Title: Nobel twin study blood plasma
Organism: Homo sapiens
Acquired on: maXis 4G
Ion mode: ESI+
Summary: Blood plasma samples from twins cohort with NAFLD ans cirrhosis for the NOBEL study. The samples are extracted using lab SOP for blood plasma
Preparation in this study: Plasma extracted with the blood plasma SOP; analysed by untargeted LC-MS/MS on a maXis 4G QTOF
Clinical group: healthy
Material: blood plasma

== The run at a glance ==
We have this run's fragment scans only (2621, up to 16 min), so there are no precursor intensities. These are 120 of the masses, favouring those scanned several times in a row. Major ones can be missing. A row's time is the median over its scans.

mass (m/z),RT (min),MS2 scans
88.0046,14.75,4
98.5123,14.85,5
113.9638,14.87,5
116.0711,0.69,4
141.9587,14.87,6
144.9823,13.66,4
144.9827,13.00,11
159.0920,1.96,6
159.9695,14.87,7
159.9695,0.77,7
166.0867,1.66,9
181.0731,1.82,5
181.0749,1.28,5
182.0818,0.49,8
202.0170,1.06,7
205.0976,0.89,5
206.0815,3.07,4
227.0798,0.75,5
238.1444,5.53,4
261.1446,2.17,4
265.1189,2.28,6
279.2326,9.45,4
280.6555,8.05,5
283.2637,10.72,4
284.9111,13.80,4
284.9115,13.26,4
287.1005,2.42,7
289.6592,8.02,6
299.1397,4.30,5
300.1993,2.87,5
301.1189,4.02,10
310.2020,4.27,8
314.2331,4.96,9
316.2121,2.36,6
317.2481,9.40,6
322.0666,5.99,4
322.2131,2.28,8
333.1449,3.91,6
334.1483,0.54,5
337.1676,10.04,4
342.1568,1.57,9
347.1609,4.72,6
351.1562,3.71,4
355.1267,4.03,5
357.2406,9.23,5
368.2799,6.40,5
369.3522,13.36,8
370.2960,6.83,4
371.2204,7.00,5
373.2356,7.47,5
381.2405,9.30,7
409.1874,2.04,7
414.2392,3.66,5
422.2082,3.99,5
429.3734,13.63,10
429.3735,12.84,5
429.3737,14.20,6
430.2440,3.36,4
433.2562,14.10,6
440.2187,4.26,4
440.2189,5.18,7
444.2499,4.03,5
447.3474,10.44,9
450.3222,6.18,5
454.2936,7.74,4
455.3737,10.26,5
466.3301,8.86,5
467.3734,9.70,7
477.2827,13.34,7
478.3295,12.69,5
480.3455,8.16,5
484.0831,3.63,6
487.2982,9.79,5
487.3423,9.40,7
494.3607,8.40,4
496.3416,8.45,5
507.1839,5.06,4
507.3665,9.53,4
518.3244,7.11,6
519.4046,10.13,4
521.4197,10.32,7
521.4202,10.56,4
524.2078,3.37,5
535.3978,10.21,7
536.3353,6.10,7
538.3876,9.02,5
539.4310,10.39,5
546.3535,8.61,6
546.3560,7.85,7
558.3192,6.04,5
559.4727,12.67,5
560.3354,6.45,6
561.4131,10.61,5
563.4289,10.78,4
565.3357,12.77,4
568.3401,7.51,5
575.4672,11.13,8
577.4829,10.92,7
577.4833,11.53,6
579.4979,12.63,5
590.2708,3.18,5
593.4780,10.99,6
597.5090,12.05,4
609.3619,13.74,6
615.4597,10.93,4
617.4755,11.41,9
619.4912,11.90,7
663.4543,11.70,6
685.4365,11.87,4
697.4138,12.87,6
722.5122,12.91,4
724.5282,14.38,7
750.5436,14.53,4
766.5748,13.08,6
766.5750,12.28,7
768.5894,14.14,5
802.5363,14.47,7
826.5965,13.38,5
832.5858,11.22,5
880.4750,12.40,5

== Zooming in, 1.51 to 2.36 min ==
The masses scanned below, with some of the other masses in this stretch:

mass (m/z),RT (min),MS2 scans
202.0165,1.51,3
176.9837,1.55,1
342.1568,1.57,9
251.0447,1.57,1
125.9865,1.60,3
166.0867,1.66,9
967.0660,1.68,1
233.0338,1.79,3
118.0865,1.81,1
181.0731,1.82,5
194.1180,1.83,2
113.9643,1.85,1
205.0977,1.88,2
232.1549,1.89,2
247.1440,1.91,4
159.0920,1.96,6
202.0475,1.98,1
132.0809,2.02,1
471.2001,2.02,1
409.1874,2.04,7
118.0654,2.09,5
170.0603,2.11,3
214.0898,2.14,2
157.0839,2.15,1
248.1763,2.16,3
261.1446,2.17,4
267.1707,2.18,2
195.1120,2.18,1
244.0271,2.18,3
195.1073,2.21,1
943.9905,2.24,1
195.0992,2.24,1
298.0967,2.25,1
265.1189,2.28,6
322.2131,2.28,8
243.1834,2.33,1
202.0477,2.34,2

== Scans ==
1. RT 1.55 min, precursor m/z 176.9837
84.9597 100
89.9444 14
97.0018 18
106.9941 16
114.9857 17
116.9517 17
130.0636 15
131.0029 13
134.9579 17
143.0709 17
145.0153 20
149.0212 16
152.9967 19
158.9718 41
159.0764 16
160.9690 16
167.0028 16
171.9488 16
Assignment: No formula scored well. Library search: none.

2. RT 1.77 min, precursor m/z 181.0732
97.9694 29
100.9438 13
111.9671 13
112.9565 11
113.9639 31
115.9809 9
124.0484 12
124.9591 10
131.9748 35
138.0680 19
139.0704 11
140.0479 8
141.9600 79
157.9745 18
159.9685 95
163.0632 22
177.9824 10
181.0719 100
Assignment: Tentative composition C7H9N4O2+. A better scan would help confirm this. Some main peaks are unassigned, so the spectrum may be mixed.

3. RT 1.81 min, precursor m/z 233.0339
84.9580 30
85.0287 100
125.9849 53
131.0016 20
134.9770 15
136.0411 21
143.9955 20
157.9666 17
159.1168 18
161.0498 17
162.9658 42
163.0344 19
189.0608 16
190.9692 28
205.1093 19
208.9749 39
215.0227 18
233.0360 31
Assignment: Neutral losses: H2O to 215.0227. Fragments with one fitting formula: 85.0287 C4H5O2+. No formula scored well. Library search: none.

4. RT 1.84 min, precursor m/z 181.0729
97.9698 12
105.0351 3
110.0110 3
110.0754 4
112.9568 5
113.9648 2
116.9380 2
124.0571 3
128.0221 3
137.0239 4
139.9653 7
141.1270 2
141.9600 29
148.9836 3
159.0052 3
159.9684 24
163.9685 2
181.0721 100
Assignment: Reads as inorganic or metal-containing ion. Confidence 0.80.

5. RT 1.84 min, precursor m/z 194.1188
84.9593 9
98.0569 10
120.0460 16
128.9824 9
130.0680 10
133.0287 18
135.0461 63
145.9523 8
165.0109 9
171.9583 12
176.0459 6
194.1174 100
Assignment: The ion is C11H16NO2+. A better scan would help confirm this.

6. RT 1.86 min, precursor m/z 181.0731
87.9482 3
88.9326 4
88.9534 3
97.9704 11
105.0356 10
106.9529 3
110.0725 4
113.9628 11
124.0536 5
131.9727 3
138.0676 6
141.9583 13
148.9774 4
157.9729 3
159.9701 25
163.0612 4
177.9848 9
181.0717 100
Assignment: Tentative composition C7H9N4O2+. A better scan would help confirm this.

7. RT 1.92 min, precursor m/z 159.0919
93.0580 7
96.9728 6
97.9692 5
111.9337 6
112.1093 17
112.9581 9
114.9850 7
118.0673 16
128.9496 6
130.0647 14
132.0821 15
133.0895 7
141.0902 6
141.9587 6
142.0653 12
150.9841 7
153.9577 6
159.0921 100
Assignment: Tentative composition C10H11N2+.

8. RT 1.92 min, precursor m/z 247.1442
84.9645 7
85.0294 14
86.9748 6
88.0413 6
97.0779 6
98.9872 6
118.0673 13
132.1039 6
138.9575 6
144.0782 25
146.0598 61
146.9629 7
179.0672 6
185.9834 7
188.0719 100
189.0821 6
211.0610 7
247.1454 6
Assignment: The ion is C14H19N2O2+.

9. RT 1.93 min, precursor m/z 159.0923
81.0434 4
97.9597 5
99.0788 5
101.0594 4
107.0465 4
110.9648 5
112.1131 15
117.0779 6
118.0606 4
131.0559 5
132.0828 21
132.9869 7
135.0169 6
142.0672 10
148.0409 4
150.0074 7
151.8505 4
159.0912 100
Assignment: The ion is C10H11N2+. A better scan would help confirm this.

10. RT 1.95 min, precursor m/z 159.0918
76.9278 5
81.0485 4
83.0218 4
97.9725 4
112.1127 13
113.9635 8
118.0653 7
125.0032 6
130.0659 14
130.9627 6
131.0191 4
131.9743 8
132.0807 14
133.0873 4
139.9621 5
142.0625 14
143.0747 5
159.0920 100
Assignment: The ion is C10H11N2+.

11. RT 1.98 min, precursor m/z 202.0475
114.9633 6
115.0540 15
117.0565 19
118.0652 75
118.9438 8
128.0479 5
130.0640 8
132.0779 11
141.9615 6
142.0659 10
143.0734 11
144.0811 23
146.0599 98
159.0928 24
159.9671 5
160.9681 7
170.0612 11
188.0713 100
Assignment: Tentative composition C9H9NNaO3+. This ion alone may not settle the call. Confidence 0.61.
Peak assignments: 115.0540 C9H7+ | 117.0565 C8H7N+• | 118.0652 C8H8N+ | 128.0479 C7H7NNa+

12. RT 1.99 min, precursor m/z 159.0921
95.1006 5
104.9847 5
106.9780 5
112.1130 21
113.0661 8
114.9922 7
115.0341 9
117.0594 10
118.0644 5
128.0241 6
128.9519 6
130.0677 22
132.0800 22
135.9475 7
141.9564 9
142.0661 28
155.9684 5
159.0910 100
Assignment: Ion C10H11N2+, likely [M+H]+ of C10H10N2; structure open.

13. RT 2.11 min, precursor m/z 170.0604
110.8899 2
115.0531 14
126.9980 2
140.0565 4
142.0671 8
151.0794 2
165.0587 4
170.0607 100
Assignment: Tentative composition C11H8NO+.

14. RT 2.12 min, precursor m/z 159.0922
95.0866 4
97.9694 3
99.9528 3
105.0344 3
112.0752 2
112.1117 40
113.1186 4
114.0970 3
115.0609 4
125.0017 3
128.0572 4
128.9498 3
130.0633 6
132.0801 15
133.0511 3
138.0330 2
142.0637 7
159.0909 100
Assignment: The ion is C10H11N2+. A better scan would help confirm this.

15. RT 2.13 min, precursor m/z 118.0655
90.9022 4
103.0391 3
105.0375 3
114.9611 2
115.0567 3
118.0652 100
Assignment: Tentative composition C8H8N+.

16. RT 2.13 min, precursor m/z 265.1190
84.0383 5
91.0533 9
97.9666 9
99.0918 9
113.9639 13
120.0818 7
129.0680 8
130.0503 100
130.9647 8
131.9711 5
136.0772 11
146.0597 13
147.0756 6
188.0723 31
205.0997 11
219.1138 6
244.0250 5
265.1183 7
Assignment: Tentatively Phenylacetylglutamine, NC(=O)CCC(NC(=O)Cc1ccccc1)C(=O)O (C13H16N2O4, [M+H]+). Confidence 0.58.
Structure candidates for C13H16N2O4 [M+H]+, most likely first: Phenylacetylglutamine, NC(=O)CCC(NC(=O)Cc1ccccc1)C(=O)O (0.58) | none of these (0.42)
Peak assignments: 99.0918 C5H11N2+ | 120.0818 C8H10N+ | 130.0503 C5H8NO3+ | 146.0597 C9H8NO+ | 147.0756 C5H11N2O3+ | 219.1138 C12H15N2O2+ | 265.1183 precursor

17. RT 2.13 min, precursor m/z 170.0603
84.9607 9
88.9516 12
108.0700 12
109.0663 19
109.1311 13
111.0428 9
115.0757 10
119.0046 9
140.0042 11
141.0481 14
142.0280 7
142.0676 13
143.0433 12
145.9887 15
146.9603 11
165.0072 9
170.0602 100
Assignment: The ion is C11H8NO+. A better scan would help confirm this.

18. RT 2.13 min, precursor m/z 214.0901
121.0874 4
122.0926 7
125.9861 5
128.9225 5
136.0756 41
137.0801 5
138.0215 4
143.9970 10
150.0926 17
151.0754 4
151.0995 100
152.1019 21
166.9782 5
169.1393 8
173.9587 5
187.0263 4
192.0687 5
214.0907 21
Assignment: Ion C10H16NO2S+, likely [M+H]+ of C10H15NO2S; structure open. Confidence 0.91. Likely class: Pyridines and derivatives. A better scan would help confirm this.
Structure candidates for C10H15NO2S [M+H]+, most likely first: 4-methoxy-3,5-dimethyl-2-(methylsulfinylmethyl)pyridine, COc1c(C)cnc(CS(C)=O)c1C (0.14) | none of these (0.86)
Peak assignments: 136.0756 C8H10NO+ | 151.0754 C9H11O2+ | 151.0995 C9H13NO+• | 214.0907 precursor

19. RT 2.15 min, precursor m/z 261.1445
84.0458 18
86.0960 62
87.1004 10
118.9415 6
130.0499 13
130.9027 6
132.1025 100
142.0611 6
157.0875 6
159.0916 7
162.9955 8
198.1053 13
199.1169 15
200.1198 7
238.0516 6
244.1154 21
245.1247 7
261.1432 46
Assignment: Tentatively gamma-Glutamylleucine, CC(C)CC(NC(=O)CCC(N)C(=O)O)C(=O)O or a related isomer (C11H20N2O5, [M+H]+). Confidence 0.58.
Structure candidates for C11H20N2O5 [M+H]+, most likely first: gamma-Glutamylleucine, CC(C)CC(NC(=O)CCC(N)C(=O)O)C(=O)O (0.43) | gamma-Glu-Ile, CCC(C)C(NC(=O)CCC(N)C(=O)O)C(=O)O (0.20) | 2-[[(4S)-4-amino-4-carboxybutanoyl]amino]hexanoic acid, CCCCC(NC(=O)CCC(N)C(=O)O)C(=O)O (0.03) | none of these (0.34)
Peak assignments: 86.0960 C5H12N+ | 130.0499 C5H8NO3+ | 132.1025 C6H14NO2+ | 159.0916 C10H11N2+ | 261.1432 precursor

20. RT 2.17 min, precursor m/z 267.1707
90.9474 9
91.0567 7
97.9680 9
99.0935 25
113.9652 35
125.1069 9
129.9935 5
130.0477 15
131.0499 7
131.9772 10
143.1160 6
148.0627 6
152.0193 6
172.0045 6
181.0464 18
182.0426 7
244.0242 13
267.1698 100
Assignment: Tentative composition C14H23N2O3+. Some main peaks are unassigned, so the spectrum may be mixed.

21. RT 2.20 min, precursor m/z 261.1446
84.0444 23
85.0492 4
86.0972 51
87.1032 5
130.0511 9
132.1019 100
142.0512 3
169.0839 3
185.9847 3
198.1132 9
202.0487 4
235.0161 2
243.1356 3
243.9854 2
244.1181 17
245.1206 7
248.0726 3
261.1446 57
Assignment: Tentatively gamma-Glutamylleucine, CC(C)CC(NC(=O)CCC(N)C(=O)O)C(=O)O or a related isomer (C11H20N2O5, [M+H]+). Confidence 0.55. Likely class: Carboxylic acids and derivatives.
Peak assignments: 84.0444 C4H6NO+ | 86.0972 C5H12N+ | 132.1019 C6H14NO2+ | 198.1132 C10H16NO3+ | 244.1181 C11H18NO5+ | 261.1446 precursor

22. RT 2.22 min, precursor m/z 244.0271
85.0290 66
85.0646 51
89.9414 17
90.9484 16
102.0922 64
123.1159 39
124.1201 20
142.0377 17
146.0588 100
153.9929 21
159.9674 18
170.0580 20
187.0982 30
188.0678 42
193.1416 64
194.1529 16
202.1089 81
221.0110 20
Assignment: Fragments with one fitting formula: 85.0290 C4H5O2+. No formula scored well. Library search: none.

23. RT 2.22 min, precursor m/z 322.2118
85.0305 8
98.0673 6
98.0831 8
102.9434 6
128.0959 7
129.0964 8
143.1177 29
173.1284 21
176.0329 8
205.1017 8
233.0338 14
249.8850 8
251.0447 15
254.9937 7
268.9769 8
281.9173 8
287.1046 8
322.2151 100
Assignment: No formula scored well. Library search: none.

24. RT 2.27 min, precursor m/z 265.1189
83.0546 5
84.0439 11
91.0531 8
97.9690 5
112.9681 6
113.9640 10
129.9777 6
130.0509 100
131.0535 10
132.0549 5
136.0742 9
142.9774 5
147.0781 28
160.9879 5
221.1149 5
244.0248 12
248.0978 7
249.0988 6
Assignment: Tentatively Phenylacetylglutamine, NC(=O)CCC(NC(=O)Cc1ccccc1)C(=O)O (C13H16N2O4, [M+H]+). Confidence 0.58.
Structure candidates for C13H16N2O4 [M+H]+, most likely first: Phenylacetylglutamine, NC(=O)CCC(NC(=O)Cc1ccccc1)C(=O)O (0.58) | none of these (0.42)
Peak assignments: 84.0439 C4H6NO+ | 130.0509 C5H8NO3+

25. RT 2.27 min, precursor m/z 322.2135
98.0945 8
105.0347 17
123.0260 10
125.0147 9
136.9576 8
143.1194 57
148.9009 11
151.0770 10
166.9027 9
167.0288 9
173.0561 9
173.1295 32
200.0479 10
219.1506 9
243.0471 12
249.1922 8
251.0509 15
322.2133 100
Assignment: The ion is C17H28N3O3+. A better scan would help confirm this.

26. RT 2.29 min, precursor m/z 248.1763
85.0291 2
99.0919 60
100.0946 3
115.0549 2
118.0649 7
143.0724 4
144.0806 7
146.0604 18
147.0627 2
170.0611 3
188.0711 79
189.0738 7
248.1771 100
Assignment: Tentative composition C14H22N3O+.

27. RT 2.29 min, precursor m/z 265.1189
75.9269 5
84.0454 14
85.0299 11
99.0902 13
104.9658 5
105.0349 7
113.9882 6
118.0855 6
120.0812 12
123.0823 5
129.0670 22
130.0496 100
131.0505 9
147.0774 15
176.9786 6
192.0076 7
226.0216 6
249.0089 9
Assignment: Tentatively Phenylacetylglutamine, NC(=O)CCC(NC(=O)Cc1ccccc1)C(=O)O (C13H16N2O4, [M+H]+). Confidence 0.58. Likely class: Carboxylic acids and derivatives.
Structure candidates for C13H16N2O4 [M+H]+, most likely first: Phenylacetylglutamine, NC(=O)CCC(NC(=O)Cc1ccccc1)C(=O)O (0.58) | none of these (0.42)
Peak assignments: 84.0454 C4H6NO+ | 118.0855 C5H12NO2+ | 120.0812 C8H10N+ | 130.0496 C5H8NO3+ | 147.0774 C5H11N2O3+

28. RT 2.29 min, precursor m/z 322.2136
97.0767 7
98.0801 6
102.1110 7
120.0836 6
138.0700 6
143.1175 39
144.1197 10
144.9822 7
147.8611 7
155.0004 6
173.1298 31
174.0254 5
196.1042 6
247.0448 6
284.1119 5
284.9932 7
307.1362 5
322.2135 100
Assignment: Tentative composition C17H28N3O3+.

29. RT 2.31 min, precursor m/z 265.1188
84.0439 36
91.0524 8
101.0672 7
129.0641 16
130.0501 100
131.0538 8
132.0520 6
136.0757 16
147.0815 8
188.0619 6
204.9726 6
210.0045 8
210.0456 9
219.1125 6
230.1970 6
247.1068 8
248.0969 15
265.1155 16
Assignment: Tentatively Phenylacetylglutamine, NC(=O)CCC(NC(=O)Cc1ccccc1)C(=O)O (C13H16N2O4, [M+H]+). A better scan would help confirm this. Confidence 0.54.
Structure candidates for C13H16N2O4 [M+H]+, most likely first: Phenylacetylglutamine, NC(=O)CCC(NC(=O)Cc1ccccc1)C(=O)O (0.54) | none of these (0.46)
Peak assignments: 84.0439 C4H6NO+ | 130.0501 C5H8NO3+ | 136.0757 C8H10NO+ | 147.0815 C10H11O+ | 219.1125 C12H15N2O2+ | 265.1155 precursor

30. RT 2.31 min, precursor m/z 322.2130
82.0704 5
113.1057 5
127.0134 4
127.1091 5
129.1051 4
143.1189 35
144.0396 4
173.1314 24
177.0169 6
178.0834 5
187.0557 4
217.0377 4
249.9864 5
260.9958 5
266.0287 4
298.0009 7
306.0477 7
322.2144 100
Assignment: Ion C17H28N3O3+, likely [M+H]+ of C17H27N3O3; structure open.

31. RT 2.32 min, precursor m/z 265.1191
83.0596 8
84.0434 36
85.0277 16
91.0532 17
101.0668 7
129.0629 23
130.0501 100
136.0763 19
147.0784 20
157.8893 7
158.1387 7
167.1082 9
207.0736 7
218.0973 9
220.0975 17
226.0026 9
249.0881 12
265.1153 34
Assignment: Tentatively Phenylacetylglutamine, NC(=O)CCC(NC(=O)Cc1ccccc1)C(=O)O (C13H16N2O4, [M+H]+). A better scan would help confirm this. Confidence 0.54.
Structure candidates for C13H16N2O4 [M+H]+, most likely first: Phenylacetylglutamine, NC(=O)CCC(NC(=O)Cc1ccccc1)C(=O)O (0.54) | none of these (0.46)
Peak assignments: 83.0596 C4H7N2+ | 85.0277 C4H5O2+ | 130.0501 C5H8NO3+ | 136.0763 C8H10NO+ | 220.0975 C12H14NO3+ | 249.0881 C12H13N2O4+

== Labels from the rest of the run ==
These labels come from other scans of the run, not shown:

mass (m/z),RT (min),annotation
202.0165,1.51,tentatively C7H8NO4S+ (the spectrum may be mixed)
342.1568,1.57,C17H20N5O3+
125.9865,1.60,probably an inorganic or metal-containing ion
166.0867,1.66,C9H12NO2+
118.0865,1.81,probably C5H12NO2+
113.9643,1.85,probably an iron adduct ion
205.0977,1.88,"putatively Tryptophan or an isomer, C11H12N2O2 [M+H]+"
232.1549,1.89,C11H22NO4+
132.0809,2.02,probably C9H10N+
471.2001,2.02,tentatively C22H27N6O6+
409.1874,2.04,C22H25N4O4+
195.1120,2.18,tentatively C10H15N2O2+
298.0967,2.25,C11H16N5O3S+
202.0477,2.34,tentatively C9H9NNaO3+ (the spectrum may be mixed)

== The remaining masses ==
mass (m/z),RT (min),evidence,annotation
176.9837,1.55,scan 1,no label
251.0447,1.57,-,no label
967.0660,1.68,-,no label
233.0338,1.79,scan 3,no label
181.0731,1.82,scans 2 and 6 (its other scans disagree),tentatively C7H9N4O2+ (the spectrum may be mixed)
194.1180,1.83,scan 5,probably C11H16NO2+
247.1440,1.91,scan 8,probably C14H19N2O2+
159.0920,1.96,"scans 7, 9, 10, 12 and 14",probably C10H10N2 [M+H]+
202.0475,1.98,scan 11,tentatively C9H9NNaO3+
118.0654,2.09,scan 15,tentatively C8H8N+
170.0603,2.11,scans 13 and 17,tentatively C11H8NO+
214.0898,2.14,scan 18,probably C10H15NO2S [M+H]+
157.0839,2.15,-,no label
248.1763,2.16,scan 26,tentatively C14H22N3O+
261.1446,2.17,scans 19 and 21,"tentatively gamma-Glutamylleucine or an isomer, C11H20N2O5 [M+H]+"
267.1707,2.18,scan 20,tentatively C14H23N2O3+ (the spectrum may be mixed)
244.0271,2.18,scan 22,no label
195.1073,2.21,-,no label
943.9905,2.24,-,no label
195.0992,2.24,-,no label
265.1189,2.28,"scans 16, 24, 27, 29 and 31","tentatively Phenylacetylglutamine, C13H16N2O4 [M+H]+"
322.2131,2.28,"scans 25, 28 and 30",probably C17H27N3O3 [M+H]+
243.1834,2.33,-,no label